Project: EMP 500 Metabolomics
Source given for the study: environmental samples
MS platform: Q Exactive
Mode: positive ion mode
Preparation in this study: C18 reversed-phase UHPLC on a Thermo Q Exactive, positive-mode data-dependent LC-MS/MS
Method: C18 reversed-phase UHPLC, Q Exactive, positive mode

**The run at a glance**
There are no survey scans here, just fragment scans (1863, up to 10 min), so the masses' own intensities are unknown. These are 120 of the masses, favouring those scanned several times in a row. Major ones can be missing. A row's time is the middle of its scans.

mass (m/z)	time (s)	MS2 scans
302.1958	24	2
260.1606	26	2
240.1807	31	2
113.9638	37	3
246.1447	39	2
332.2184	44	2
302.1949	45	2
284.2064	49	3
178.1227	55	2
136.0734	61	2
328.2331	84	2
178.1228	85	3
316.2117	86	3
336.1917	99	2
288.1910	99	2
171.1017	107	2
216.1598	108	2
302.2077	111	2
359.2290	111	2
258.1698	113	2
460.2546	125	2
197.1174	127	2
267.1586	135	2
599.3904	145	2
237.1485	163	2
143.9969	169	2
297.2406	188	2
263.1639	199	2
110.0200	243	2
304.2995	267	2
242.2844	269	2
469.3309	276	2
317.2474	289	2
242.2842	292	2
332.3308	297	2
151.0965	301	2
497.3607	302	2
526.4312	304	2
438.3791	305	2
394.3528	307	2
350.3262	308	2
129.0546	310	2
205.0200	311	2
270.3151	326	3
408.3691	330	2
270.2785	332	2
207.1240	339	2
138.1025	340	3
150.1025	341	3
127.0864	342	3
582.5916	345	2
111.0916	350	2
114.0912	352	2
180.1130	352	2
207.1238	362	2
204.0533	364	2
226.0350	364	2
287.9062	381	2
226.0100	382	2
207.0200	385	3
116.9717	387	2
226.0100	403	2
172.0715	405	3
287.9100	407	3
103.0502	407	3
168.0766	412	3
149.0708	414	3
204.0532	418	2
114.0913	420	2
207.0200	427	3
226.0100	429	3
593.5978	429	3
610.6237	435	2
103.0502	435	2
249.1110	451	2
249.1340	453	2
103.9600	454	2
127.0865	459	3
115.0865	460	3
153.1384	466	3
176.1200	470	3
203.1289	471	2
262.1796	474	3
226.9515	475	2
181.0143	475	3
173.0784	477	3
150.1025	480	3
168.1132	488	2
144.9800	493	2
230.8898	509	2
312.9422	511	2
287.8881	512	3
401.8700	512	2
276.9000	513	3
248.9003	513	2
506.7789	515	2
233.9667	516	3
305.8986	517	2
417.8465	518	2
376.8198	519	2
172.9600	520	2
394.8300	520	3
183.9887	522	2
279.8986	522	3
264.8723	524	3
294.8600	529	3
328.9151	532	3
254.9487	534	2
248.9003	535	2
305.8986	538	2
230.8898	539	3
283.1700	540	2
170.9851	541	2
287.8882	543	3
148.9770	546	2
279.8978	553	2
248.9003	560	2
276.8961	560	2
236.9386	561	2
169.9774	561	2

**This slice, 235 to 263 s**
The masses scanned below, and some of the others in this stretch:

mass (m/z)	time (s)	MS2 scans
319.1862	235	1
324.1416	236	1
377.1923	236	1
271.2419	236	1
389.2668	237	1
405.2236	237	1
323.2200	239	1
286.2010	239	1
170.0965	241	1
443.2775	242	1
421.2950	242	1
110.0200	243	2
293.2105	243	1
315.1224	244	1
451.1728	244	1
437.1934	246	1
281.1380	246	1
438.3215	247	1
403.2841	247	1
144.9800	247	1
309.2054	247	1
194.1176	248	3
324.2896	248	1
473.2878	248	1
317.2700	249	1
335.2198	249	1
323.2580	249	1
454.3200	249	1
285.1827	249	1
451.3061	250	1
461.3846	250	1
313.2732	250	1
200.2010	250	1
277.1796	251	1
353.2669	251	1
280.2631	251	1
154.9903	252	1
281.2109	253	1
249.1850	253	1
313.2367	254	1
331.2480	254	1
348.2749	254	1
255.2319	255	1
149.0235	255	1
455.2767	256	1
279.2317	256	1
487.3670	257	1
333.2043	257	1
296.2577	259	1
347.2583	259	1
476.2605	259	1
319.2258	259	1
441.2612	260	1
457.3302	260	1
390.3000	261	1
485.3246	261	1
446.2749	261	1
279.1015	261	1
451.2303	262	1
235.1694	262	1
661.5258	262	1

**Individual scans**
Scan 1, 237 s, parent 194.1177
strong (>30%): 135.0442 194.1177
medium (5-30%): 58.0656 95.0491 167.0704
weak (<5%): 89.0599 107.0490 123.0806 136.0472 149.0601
C11H16NO2+; most likely C11H16NO2 as [M]+. No structure assigned. Confidence 0.86.
Peak formulas, by exact mass:
  194.1177 = C11H16NO2+ (precursor)
  135.0442 = C8H7O2+ (loss of C3H9N)
  107.0490 = C7H7O+ (loss of C4H9NO)
  95.0491 = C6H7O+ (loss of C5H9NO)
  58.0656 = C3H8N+
Candidates for C11H16NO2 [M]+, with the chance of each:
  0.57 (4-carboxyphenyl)methyl-trimethylazanium, C[N+](C)(C)Cc1ccc(C(=O)O)cc1
  0.06 (3-carboxyphenyl)methyl-trimethylazanium, C[N+](C)(C)Cc1cccc(C(=O)O)c1
  0.37 not listed

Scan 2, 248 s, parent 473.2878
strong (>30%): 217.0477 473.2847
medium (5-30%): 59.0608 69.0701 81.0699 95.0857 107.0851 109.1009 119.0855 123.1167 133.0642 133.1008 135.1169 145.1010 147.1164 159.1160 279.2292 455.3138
Ion formula probably C26H42NaO6+. Confidence 0.63.
Peak formulas, by exact mass:
  473.2847 = C26H42NaO6+ (precursor)
  279.2292 = C16H32NaO2+
  217.0477 = C10H10NaO4+
  147.1164 = C11H15+
  145.1010 = C11H13+
  135.1169 = C10H15+
  133.1008 = C10H13+
  133.0642 = C9H9O+
  123.1167 = C9H15+
  119.0855 = C9H11+
  109.1009 = C8H13+
  107.0851 = C8H11+
  95.0857 = C7H11+
  81.0699 = C6H9+
  69.0701 = C5H9+

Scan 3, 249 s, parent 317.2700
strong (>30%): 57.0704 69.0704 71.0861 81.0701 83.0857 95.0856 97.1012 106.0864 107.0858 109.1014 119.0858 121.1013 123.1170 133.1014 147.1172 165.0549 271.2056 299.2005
Ion formula C18H37O4+; adduct and structure open. Confidence 1.00.
Peak formulas, by exact mass:
  147.1172 = C11H15+
  133.1014 = C10H13+
  123.1170 = C9H15+
  121.1013 = C9H13+
  119.0858 = C9H11+
  109.1014 = C8H13+
  107.0858 = C8H11+
  97.1012 = C7H13+
  95.0856 = C7H11+
  83.0857 = C6H11+
  81.0701 = C6H9+
  71.0861 = C5H11+
  69.0704 = C5H9+
  57.0704 = C4H9+

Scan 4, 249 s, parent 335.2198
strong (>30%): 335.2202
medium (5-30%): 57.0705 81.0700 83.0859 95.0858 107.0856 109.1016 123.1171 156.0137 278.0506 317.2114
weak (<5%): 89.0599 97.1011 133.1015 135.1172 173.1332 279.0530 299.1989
Ion formula probably C18H32NaO4+. Confidence 0.60.
Peak formulas, by exact mass:
  335.2202 = C18H32NaO4+ (precursor)
  173.1332 = C13H17+
  135.1172 = C10H15+
  133.1015 = C10H13+
  123.1171 = C9H15+
  109.1016 = C8H13+
  107.0856 = C8H11+
  97.1011 = C7H13+
  95.0858 = C7H11+
  83.0859 = C6H11+
  81.0700 = C6H9+
  57.0705 = C4H9+

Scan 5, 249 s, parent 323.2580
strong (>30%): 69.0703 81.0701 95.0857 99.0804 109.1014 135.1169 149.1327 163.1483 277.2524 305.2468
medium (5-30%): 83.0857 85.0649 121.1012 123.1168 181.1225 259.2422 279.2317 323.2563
C20H35O3+; most likely C20H34O3 as [M+H]+. No structure assigned. Confidence 0.87.
Peak formulas, by exact mass:
  323.2563 = C20H35O3+ (precursor)
  305.2468 = C20H33O2+ (loss of H2O)
  279.2317 = C18H31O2+ (loss of C2H4O)
  277.2524 = C19H33O+ (loss of CH2O2)
  259.2422 = C19H31+ (loss of CH2O2 + H2O)
  181.1225 = C11H17O2+
  163.1483 = C12H19+
  149.1327 = C11H17+
  135.1169 = C10H15+
  123.1168 = C9H15+
  121.1012 = C9H13+
  109.1014 = C8H13+
  99.0804 = C6H11O+
  95.0857 = C7H11+
  85.0649 = C5H9O+
  83.0857 = C6H11+
  81.0701 = C6H9+
  69.0703 = C5H9+
Candidates for C20H34O3 [M+H]+, with the chance of each:
  0.13 Imbricatolic Acid, C=C1CCC2C(C)(C(=O)O)CCCC2(C)C1CCC(C)CCO
  0.87 not listed

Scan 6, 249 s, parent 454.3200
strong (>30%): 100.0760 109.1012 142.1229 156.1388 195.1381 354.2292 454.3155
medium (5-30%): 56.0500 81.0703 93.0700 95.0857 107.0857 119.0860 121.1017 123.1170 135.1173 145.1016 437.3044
Low-mass fragments fit 156.1388 C9H18NO+, 145.1016 C11H13+, 135.1173 C10H15+, 123.1170 C9H15+, 121.1017 C9H13+, 119.0860 C9H11+, 109.1012 C8H13+, 107.0857 C8H11+, 100.0760 C5H10NO+, 95.0857 C7H11+, 93.0700 C7H9+, 81.0703 C6H9+, 56.0500 C3H6N+. Ranked ion formulas (unconfirmed): C22H48NO6S+ 0.09. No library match.

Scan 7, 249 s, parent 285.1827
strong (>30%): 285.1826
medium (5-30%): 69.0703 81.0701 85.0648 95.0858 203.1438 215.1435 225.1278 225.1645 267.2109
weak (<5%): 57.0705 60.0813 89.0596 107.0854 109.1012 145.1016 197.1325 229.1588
Ion formula probably C17H26NaO2+. Confidence 0.57.
Peak formulas, by exact mass:
  285.1826 = C17H26NaO2+ (precursor)
  229.1588 = C16H21O+
  225.1645 = C17H21+
  215.1435 = C15H19O+
  203.1438 = C14H19O+ (loss of C3H7NaO)
  197.1325 = C15H17+
  145.1016 = C11H13+
  109.1012 = C8H13+
  107.0854 = C8H11+
  95.0858 = C7H11+
  85.0648 = C5H9O+
  81.0701 = C6H9+
  69.0703 = C5H9+
  57.0705 = C4H9+

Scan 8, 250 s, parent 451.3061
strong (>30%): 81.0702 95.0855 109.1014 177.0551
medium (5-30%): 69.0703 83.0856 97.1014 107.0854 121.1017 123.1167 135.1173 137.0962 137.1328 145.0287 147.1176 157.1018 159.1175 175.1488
C26H43O6+; most likely C26H42O6 as [M+H]+. No structure assigned. Confidence 0.94.
Peak formulas, by exact mass:
  177.0551 = C10H9O3+
  175.1488 = C13H19+
  159.1175 = C12H15+
  157.1018 = C12H13+
  147.1176 = C11H15+
  145.0287 = C9H5O2+
  137.1328 = C10H17+
  137.0962 = C9H13O+
  135.1173 = C10H15+
  123.1167 = C9H15+
  121.1017 = C9H13+
  109.1014 = C8H13+
  107.0854 = C8H11+
  97.1014 = C7H13+
  95.0855 = C7H11+
  83.0856 = C6H11+
  81.0702 = C6H9+
  69.0703 = C5H9+

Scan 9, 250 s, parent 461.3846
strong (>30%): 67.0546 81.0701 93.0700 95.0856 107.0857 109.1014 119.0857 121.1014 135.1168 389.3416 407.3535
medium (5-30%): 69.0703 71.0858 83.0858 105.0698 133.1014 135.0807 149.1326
C26H53O6+; most likely C26H52O6 as [M+H]+. No structure assigned. Confidence 0.89.
Peak formulas, by exact mass:
  407.3535 = C26H47O3+ (loss of 3 H2O)
  389.3416 = C26H45O2+
  149.1326 = C11H17+
  135.1168 = C10H15+
  135.0807 = C9H11O+
  133.1014 = C10H13+
  121.1014 = C9H13+
  119.0857 = C9H11+
  109.1014 = C8H13+
  107.0857 = C8H11+
  105.0698 = C8H9+
  95.0856 = C7H11+
  93.0700 = C7H9+
  83.0858 = C6H11+
  81.0701 = C6H9+
  71.0858 = C5H11+
  69.0703 = C5H9+
  67.0546 = C5H7+
Candidates for C26H52O6 [M+H]+, with the chance of each:
  0.11 2,16,17,21-tetrahydroxyhexacosanoic acid, CCCCCC(O)CCCC(O)C(O)CCCCCCCCCCCCCC(O)C(=O)O
  0.03 [1,2,2,3,3-pentakis(hydroxymethyl)cycloicosyl]methanol, OCC1(CO)CCCCCCCCCCCCCCCCCC(CO)(CO)C1(CO)CO
  0.86 not listed

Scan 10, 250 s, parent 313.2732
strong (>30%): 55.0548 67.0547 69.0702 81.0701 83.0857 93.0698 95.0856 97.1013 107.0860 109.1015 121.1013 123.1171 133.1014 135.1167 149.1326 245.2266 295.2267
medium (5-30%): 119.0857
A weak lead: FA 18:1;O methyl ester, C19H36O3, [M+H]+. Confidence 0.83.
Peak formulas, by exact mass:
  245.2266 = C18H29+
  149.1326 = C11H17+
  135.1167 = C10H15+
  133.1014 = C10H13+
  123.1171 = C9H15+
  121.1013 = C9H13+
  119.0857 = C9H11+
  109.1015 = C8H13+
  107.0860 = C8H11+
  97.1013 = C7H13+
  95.0856 = C7H11+
  93.0698 = C7H9+
  83.0857 = C6H11+
  81.0701 = C6H9+
  69.0702 = C5H9+
  67.0547 = C5H7+
  55.0548 = C4H7+

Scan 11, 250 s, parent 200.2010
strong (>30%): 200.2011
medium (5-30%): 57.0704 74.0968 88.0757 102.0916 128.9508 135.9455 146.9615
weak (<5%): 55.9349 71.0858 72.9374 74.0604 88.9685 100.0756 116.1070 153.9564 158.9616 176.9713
Ion formula C12H26NO+; adduct and structure open. Confidence 1.00.
Peak formulas, by exact mass:
  200.2011 = C12H26NO+ (precursor)
  116.1070 = C6H14NO+ (loss of C6H12)
  102.0916 = C5H12NO+ (loss of C7H14)
  100.0756 = C5H10NO+
  88.0757 = C4H10NO+
  74.0968 = C4H12N+
  74.0604 = C3H8NO+
  71.0858 = C5H11+
  57.0704 = C4H9+

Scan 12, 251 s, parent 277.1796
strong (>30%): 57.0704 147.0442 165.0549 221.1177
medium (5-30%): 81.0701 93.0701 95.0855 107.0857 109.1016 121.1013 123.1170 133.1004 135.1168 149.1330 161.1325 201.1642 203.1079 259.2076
[M+H]+ of C17H24O3; a weak lead is 3,5-Di-tert-butyl-4-hydroxycinnamic acid, (E)-, CC(C)(C)c1cc(C=CC(=O)O)cc(C(C)(C)C)c1O or something close to it. Confidence 0.51.
Peak formulas, by exact mass:
  221.1177 = C13H17O3+ (loss of C4H8)
  203.1079 = C13H15O2+ (loss of C4H10O)
  201.1642 = C15H21+ (loss of C2H4O3)
  165.0549 = C9H9O3+
  161.1325 = C12H17+
  149.1330 = C11H17+
  147.0442 = C9H7O2+
  135.1168 = C10H15+
  133.1004 = C10H13+
  123.1170 = C9H15+
  121.1013 = C9H13+
  109.1016 = C8H13+
  107.0857 = C8H11+
  95.0855 = C7H11+
  93.0701 = C7H9+
  81.0701 = C6H9+
  57.0704 = C4H9+
Candidates for C17H24O3 [M+H]+, with the chance of each:
  0.39 3,5-Di-tert-butyl-4-hydroxycinnamic acid, (E)-, CC(C)(C)c1cc(C=CC(=O)O)cc(C(C)(C)C)c1O
  0.04 6,8-ditert-butyl-2-hydroxy-2,3-dihydrochromen-4-one, CC(C)(C)c1cc2c(c(C(C)(C)C)c1)OC(O)CC2=O
  0.57 not listed

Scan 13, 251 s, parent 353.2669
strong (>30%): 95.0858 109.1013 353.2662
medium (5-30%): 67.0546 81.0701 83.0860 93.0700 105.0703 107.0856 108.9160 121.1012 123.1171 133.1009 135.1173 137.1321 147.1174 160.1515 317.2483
C21H36O4, [M+H]+: MG 18:3 or an isomer (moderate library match).
Peak formulas, by exact mass:
  353.2662 = C21H37O4+ (precursor)
  135.1173 = C10H15+
  133.1009 = C10H13+
  123.1171 = C9H15+
  121.1012 = C9H13+
  109.1013 = C8H13+
  107.0856 = C8H11+
  105.0703 = C8H9+
  95.0858 = C7H11+
  93.0700 = C7H9+
  83.0860 = C6H11+
  81.0701 = C6H9+
  67.0546 = C5H7+

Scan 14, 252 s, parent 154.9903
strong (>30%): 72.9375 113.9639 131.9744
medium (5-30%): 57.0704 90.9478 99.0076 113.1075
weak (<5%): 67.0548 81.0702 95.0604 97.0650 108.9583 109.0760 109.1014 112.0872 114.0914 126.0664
Reads as inorganic or metal-containing ion. Confidence 0.80.

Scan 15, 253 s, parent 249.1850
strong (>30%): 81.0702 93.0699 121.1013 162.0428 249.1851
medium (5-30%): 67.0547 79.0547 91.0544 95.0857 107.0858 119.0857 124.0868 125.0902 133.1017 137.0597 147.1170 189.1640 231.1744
Ion formula C16H25O2+; adduct and structure open. Confidence 1.00.
Peak formulas, by exact mass:
  249.1851 = C16H25O2+ (precursor)
  231.1744 = C16H23O+ (loss of H2O)
  189.1640 = C14H21+ (loss of C2H4O2)
  147.1170 = C11H15+
  137.0597 = C8H9O2+
  133.1017 = C10H13+
  121.1013 = C9H13+
  119.0857 = C9H11+
  107.0858 = C8H11+
  95.0857 = C7H11+
  93.0699 = C7H9+
  91.0544 = C7H7+
  81.0702 = C6H9+
  79.0547 = C6H7+
  67.0547 = C5H7+

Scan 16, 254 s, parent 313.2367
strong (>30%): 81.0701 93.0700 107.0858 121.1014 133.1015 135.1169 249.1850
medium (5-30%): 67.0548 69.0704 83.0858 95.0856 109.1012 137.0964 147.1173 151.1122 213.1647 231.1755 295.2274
[M+H]+ of C18H32O4; a weak lead is dimethyl (E)-hexadec-7-enedioate, COC(=O)CCCCCC=CCCCCCCCC(=O)OC or something close to it. Confidence 0.51.
Peak formulas, by exact mass:
  295.2274 = C18H31O3+ (loss of H2O)
  249.1850 = C16H25O2+
  231.1755 = C16H23O+
  213.1647 = C16H21+
  151.1122 = C10H15O+
  147.1173 = C11H15+
  137.0964 = C9H13O+
  135.1169 = C10H15+
  133.1015 = C10H13+
  121.1014 = C9H13+
  109.1012 = C8H13+
  107.0858 = C8H11+
  95.0856 = C7H11+
  93.0700 = C7H9+
  83.0858 = C6H11+
  81.0701 = C6H9+
  69.0704 = C5H9+
  67.0548 = C5H7+
Candidates for C18H32O4 [M+H]+, with the chance of each:
  0.35 dimethyl (E)-hexadec-7-enedioate, COC(=O)CCCCCC=CCCCCCCCC(=O)OC
  0.65 not listed

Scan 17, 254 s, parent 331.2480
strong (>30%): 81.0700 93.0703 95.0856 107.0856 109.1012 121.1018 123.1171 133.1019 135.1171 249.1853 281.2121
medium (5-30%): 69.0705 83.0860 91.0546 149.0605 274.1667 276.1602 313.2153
C18H35O5+; most likely C18H34O5 as [M+H]+. No structure assigned. Confidence 0.96. Likely class: Fatty Acyls.
Peak formulas, by exact mass:
  281.2121 = C17H29O3+
  249.1853 = C16H25O2+
  149.0605 = C9H9O2+
  135.1171 = C10H15+
  133.1019 = C10H13+
  123.1171 = C9H15+
  121.1018 = C9H13+
  109.1012 = C8H13+
  107.0856 = C8H11+
  95.0856 = C7H11+
  93.0703 = C7H9+
  91.0546 = C7H7+
  83.0860 = C6H11+
  81.0700 = C6H9+
  69.0705 = C5H9+

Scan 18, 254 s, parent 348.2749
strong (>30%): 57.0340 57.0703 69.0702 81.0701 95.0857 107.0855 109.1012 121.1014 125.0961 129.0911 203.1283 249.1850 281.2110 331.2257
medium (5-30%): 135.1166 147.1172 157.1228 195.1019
Comes out with scan 17, and the two masses fit one molecule, C18H34O5, as [M+H]+ there and [M+NH4]+ here. So this ion is probably C18H38NO5+.
Peak formulas, by exact mass:
  281.2110 = C17H29O3+
  249.1850 = C16H25O2+
  203.1283 = C10H19O4+
  157.1228 = C9H17O2+
  147.1172 = C11H15+
  135.1166 = C10H15+
  129.0911 = C7H13O2+
  125.0961 = C8H13O+
  121.1014 = C9H13+
  109.1012 = C8H13+
  107.0855 = C8H11+
  95.0857 = C7H11+
  81.0701 = C6H9+
  69.0702 = C5H9+
  57.0703 = C4H9+
  57.0340 = C3H5O+

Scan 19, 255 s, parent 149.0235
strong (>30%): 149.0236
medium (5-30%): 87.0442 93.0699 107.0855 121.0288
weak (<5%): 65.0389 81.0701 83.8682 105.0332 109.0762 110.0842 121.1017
Ion formula C8H5O3+; adduct and structure open. A better scan would help confirm this.

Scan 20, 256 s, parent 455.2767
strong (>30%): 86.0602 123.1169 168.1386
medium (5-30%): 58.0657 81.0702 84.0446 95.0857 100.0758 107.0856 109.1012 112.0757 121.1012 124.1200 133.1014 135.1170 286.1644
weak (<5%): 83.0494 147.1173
A weak lead: LPG O-15:1, C21H43O8P, [M+H]+. A better scan would help confirm this. Confidence 0.64.
Peak formulas, by exact mass:
  147.1173 = C11H15+
  135.1170 = C10H15+
  133.1014 = C10H13+
  123.1169 = C9H15+
  121.1012 = C9H13+
  109.1012 = C8H13+
  107.0856 = C8H11+
  95.0857 = C7H11+
  83.0494 = C5H7O+
  81.0702 = C6H9+

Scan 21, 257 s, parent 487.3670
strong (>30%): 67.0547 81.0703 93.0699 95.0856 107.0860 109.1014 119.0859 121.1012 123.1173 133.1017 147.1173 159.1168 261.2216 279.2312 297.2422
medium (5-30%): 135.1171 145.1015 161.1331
C28H47N4O3+; most likely C28H46N4O3 as [M+H]+. No structure assigned. A better scan would help confirm this. Confidence 0.70.
Peak formulas, by exact mass:
  297.2422 = C18H33O3+
  279.2312 = C18H31O2+
  261.2216 = C18H29O+
  161.1331 = C12H17+
  159.1168 = C12H15+
  147.1173 = C11H15+
  145.1015 = C11H13+
  135.1171 = C10H15+
  133.1017 = C10H13+
  123.1173 = C9H15+
  121.1012 = C9H13+
  119.0859 = C9H11+
  109.1014 = C8H13+
  107.0860 = C8H11+
  95.0856 = C7H11+
  93.0699 = C7H9+
  81.0703 = C6H9+
  67.0547 = C5H7+

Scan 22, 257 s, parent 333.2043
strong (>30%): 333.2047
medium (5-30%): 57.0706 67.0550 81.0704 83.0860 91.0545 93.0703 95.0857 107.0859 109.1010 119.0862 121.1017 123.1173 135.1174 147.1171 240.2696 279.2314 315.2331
C18H30NaO4+; most likely C18H30O4 as [M+Na]+. No structure assigned. Confidence 0.76.
Peak formulas, by exact mass:
  333.2047 = C18H30NaO4+ (precursor)
  147.1171 = C11H15+
  135.1174 = C10H15+
  123.1173 = C9H15+
  121.1017 = C9H13+
  119.0862 = C9H11+
  109.1010 = C8H13+
  107.0859 = C8H11+
  95.0857 = C7H11+
  93.0703 = C7H9+
  91.0545 = C7H7+
  83.0860 = C6H11+
  81.0704 = C6H9+
  67.0550 = C5H7+
  57.0706 = C4H9+

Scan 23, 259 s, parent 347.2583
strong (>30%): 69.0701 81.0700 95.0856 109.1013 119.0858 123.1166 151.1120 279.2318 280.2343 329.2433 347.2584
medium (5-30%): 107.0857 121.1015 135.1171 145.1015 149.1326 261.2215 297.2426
Ion formula C22H35O3+; adduct and structure open. A better scan would help confirm this. Confidence 0.96.
Peak formulas, by exact mass:
  347.2584 = C22H35O3+ (precursor)
  297.2426 = C18H33O3+ (loss of C4H2)
  279.2318 = C18H31O2+ (loss of C4H4O)
  261.2215 = C18H29O+ (loss of C4H6O2)
  151.1120 = C10H15O+
  149.1326 = C11H17+
  145.1015 = C11H13+
  135.1171 = C10H15+
  123.1166 = C9H15+
  121.1015 = C9H13+
  119.0858 = C9H11+
  109.1013 = C8H13+
  107.0857 = C8H11+
  95.0856 = C7H11+
  81.0700 = C6H9+
  69.0701 = C5H9+

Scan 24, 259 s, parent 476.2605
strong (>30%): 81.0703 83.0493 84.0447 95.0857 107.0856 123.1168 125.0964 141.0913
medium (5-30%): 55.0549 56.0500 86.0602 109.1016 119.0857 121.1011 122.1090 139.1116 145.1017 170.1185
Low-mass fragments fit 170.1185 C9H16NO2+, 145.1017 C11H13+, 141.0913 C8H13O2+, 125.0964 C8H13O+, 123.1168 C9H15+, 121.1011 C9H13+, 119.0857 C9H11+, 109.1016 C8H13+, 107.0856 C8H11+, 95.0857 C7H11+, 86.0602 C4H8NO+, 84.0447 C4H6NO+, 83.0493 C5H7O+, 81.0703 C6H9+, 56.0500 C3H6N+, 55.0549 C4H7+. Commonly read as 84.0447 (glutamate or glutamine fragment), though other structures fit. Ranked ion formulas (unconfirmed): C24H39NNaO7+ 0.09. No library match.

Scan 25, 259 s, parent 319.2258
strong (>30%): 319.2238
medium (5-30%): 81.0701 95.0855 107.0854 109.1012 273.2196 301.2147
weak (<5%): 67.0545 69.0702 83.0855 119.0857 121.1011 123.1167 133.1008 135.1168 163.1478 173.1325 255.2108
Losses from the precursor: H2O to 301.2147, CH2O2 to 273.2196, CH2O2 + H2O to 255.2108. Low-mass fragments fit 173.1325 C13H17+, 163.1478 C12H19+, 135.1168 C10H15+, 133.1008 C10H13+, 123.1167 C9H15+, 121.1011 C9H13+, 119.0857 C9H11+, 109.1012 C8H13+, 107.0854 C8H11+, 95.0855 C7H11+, 83.0855 C6H11+, 81.0701 C6H9+, 69.0702 C5H9+, 67.0545 C5H7+. No formula scored well. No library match.

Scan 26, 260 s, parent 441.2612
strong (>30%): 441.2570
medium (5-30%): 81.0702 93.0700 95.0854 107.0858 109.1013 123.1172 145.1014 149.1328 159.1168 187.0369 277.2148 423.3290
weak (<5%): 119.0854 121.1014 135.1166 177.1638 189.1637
Low-mass fragments fit 159.1168 C12H15+, 149.1328 C11H17+, 145.1014 C11H13+, 135.1166 C10H15+, 123.1172 C9H15+, 121.1014 C9H13+, 119.0854 C9H11+, 109.1013 C8H13+, 107.0858 C8H11+, 95.0854 C7H11+, 93.0700 C7H9+, 81.0702 C6H9+. No formula scored well. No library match.

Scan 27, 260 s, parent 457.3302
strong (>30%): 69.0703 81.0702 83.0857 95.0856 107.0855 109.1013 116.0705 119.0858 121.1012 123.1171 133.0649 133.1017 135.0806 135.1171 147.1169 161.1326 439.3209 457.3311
Losses from the precursor: H2O to 439.3209. Low-mass fragments fit 161.1326 C12H17+, 147.1169 C11H15+, 135.1171 C10H15+, 133.1017 C10H13+, 123.1171 C9H15+, 121.1012 C9H13+, 119.0858 C9H11+, 116.0705 C5H10NO2+, 109.1013 C8H13+, 107.0855 C8H11+, 95.0856 C7H11+, 83.0857 C6H11+, 81.0702 C6H9+, 69.0703 C5H9+. No formula scored well. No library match.

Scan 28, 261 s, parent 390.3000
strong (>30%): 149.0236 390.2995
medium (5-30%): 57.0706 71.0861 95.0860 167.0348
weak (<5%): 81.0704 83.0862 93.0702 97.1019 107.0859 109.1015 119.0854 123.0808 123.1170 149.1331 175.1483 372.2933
Ion formula probably C22H41NNaO3+.

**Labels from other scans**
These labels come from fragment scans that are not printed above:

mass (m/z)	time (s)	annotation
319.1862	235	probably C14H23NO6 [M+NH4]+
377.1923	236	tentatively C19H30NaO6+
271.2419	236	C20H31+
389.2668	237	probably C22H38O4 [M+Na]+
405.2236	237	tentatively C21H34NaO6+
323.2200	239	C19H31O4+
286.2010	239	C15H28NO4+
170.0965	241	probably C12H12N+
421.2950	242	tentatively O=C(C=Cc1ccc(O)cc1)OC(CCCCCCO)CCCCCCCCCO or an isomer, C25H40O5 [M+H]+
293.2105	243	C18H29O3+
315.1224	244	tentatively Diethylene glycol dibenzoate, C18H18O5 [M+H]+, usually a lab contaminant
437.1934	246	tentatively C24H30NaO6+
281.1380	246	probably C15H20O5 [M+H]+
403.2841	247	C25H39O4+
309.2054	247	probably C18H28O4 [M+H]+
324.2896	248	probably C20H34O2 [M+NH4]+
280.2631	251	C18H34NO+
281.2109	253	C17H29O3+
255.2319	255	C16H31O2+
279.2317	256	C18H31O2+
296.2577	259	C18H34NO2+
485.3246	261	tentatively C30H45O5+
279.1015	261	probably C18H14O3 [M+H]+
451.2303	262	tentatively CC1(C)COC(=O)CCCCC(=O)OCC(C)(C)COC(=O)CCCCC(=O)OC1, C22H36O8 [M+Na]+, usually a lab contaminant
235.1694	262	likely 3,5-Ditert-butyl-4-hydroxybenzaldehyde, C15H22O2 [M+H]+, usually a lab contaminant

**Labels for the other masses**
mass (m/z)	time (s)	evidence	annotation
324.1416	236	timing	probably [M+Na]+ of the molecule that gives 319.1862 (C14H23NO6)
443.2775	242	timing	probably [M+Na]+ of the molecule that gives 421.2950 (tentatively O=C(C=Cc1ccc(O)cc1)OC(CCCCCCO)CCCCCCCCCO or an isomer)
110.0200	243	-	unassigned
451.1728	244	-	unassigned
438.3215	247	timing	probably [M+NH4]+ of the molecule that gives 421.2950 (tentatively O=C(C=Cc1ccc(O)cc1)OC(CCCCCCO)CCCCCCCCCO or an isomer)
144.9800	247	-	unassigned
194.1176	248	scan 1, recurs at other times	probably C11H16NO2 [M]+ (perhaps background, or a peak's tail)
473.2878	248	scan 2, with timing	probably [M+Na]+ of the molecule that gives 451.3061 (C26H42O6)
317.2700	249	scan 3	C18H37O4+
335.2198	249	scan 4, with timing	probably [M+Na]+ of the molecule that gives 313.2367 (tentatively dimethyl (E)-hexadec-7-enedioate or an isomer)
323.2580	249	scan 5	probably C20H34O3 [M+H]+
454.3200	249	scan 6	unassigned
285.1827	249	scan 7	tentatively C17H26NaO2+
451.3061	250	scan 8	probably C26H42O6 [M+H]+
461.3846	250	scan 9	probably C26H52O6 [M+H]+
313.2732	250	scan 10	tentatively FA 18:1;O methyl ester, C19H36O3 [M+H]+
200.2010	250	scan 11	C12H26NO+
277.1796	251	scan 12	tentatively 3,5-Di-tert-butyl-4-hydroxycinnamic acid, (E)- or an isomer, C17H24O3 [M+H]+, usually a lab contaminant
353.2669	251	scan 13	tentatively MG 18:3 or an isomer, C21H36O4 [M+H]+
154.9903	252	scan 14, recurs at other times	probably an inorganic or metal-containing ion (perhaps background, or a peak's tail)
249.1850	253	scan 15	C16H25O2+
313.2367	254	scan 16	tentatively dimethyl (E)-hexadec-7-enedioate or an isomer, C18H32O4 [M+H]+
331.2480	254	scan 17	probably C18H34O5 [M+H]+
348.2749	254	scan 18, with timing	probably [M+NH4]+ of the molecule that gives 331.2480 (C18H34O5)
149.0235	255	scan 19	probably C8H5O3+
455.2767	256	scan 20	tentatively LPG O-15:1, C21H43O8P [M+H]+
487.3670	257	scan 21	probably C28H46N4O3 [M+H]+
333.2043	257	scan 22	probably C18H30O4 [M+Na]+
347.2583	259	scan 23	probably C22H35O3+
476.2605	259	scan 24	unassigned
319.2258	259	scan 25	unassigned
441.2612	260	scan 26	unassigned
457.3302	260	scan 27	unassigned
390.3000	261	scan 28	tentatively C22H41NNaO3+
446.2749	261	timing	probably [M+NH4]+ of the molecule that gives 451.2303 (C22H36O8), usually a lab contaminant
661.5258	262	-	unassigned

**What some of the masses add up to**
- At 235 s, 2 masses probably come from one molecule, C14H23NO6: 319.1862 [M+NH4]+ and 324.1416 [M+Na]+.
- At 242 s, 3 masses probably come from one molecule, tentatively O=C(C=Cc1ccc(O)cc1)OC(CCCCCCO)CCCCCCCCCO or an isomer (C25H40O5): 421.2950 [M+H]+, 443.2775 [M+Na]+ and 438.3215 [M+NH4]+.
- At 250 s, 2 masses probably come from one molecule, C26H42O6: 451.3061 [M+H]+ and 473.2878 [M+Na]+.
- At 254 s, 2 masses probably come from one molecule, tentatively dimethyl (E)-hexadec-7-enedioate or an isomer (C18H32O4): 313.2367 [M+H]+ and 335.2198 [M+Na]+.
- At 254 s, 2 masses probably come from one molecule, C18H34O5: 331.2480 [M+H]+ and 348.2749 [M+NH4]+.
- At 262 s, 2 masses probably come from one molecule, tentatively CC1(C)COC(=O)CCCCC(=O)OCC(C)(C)COC(=O)CCCCC(=O)OC1 (C22H36O8), usually a lab contaminant: 451.2303 [M+Na]+ and 446.2749 [M+NH4]+.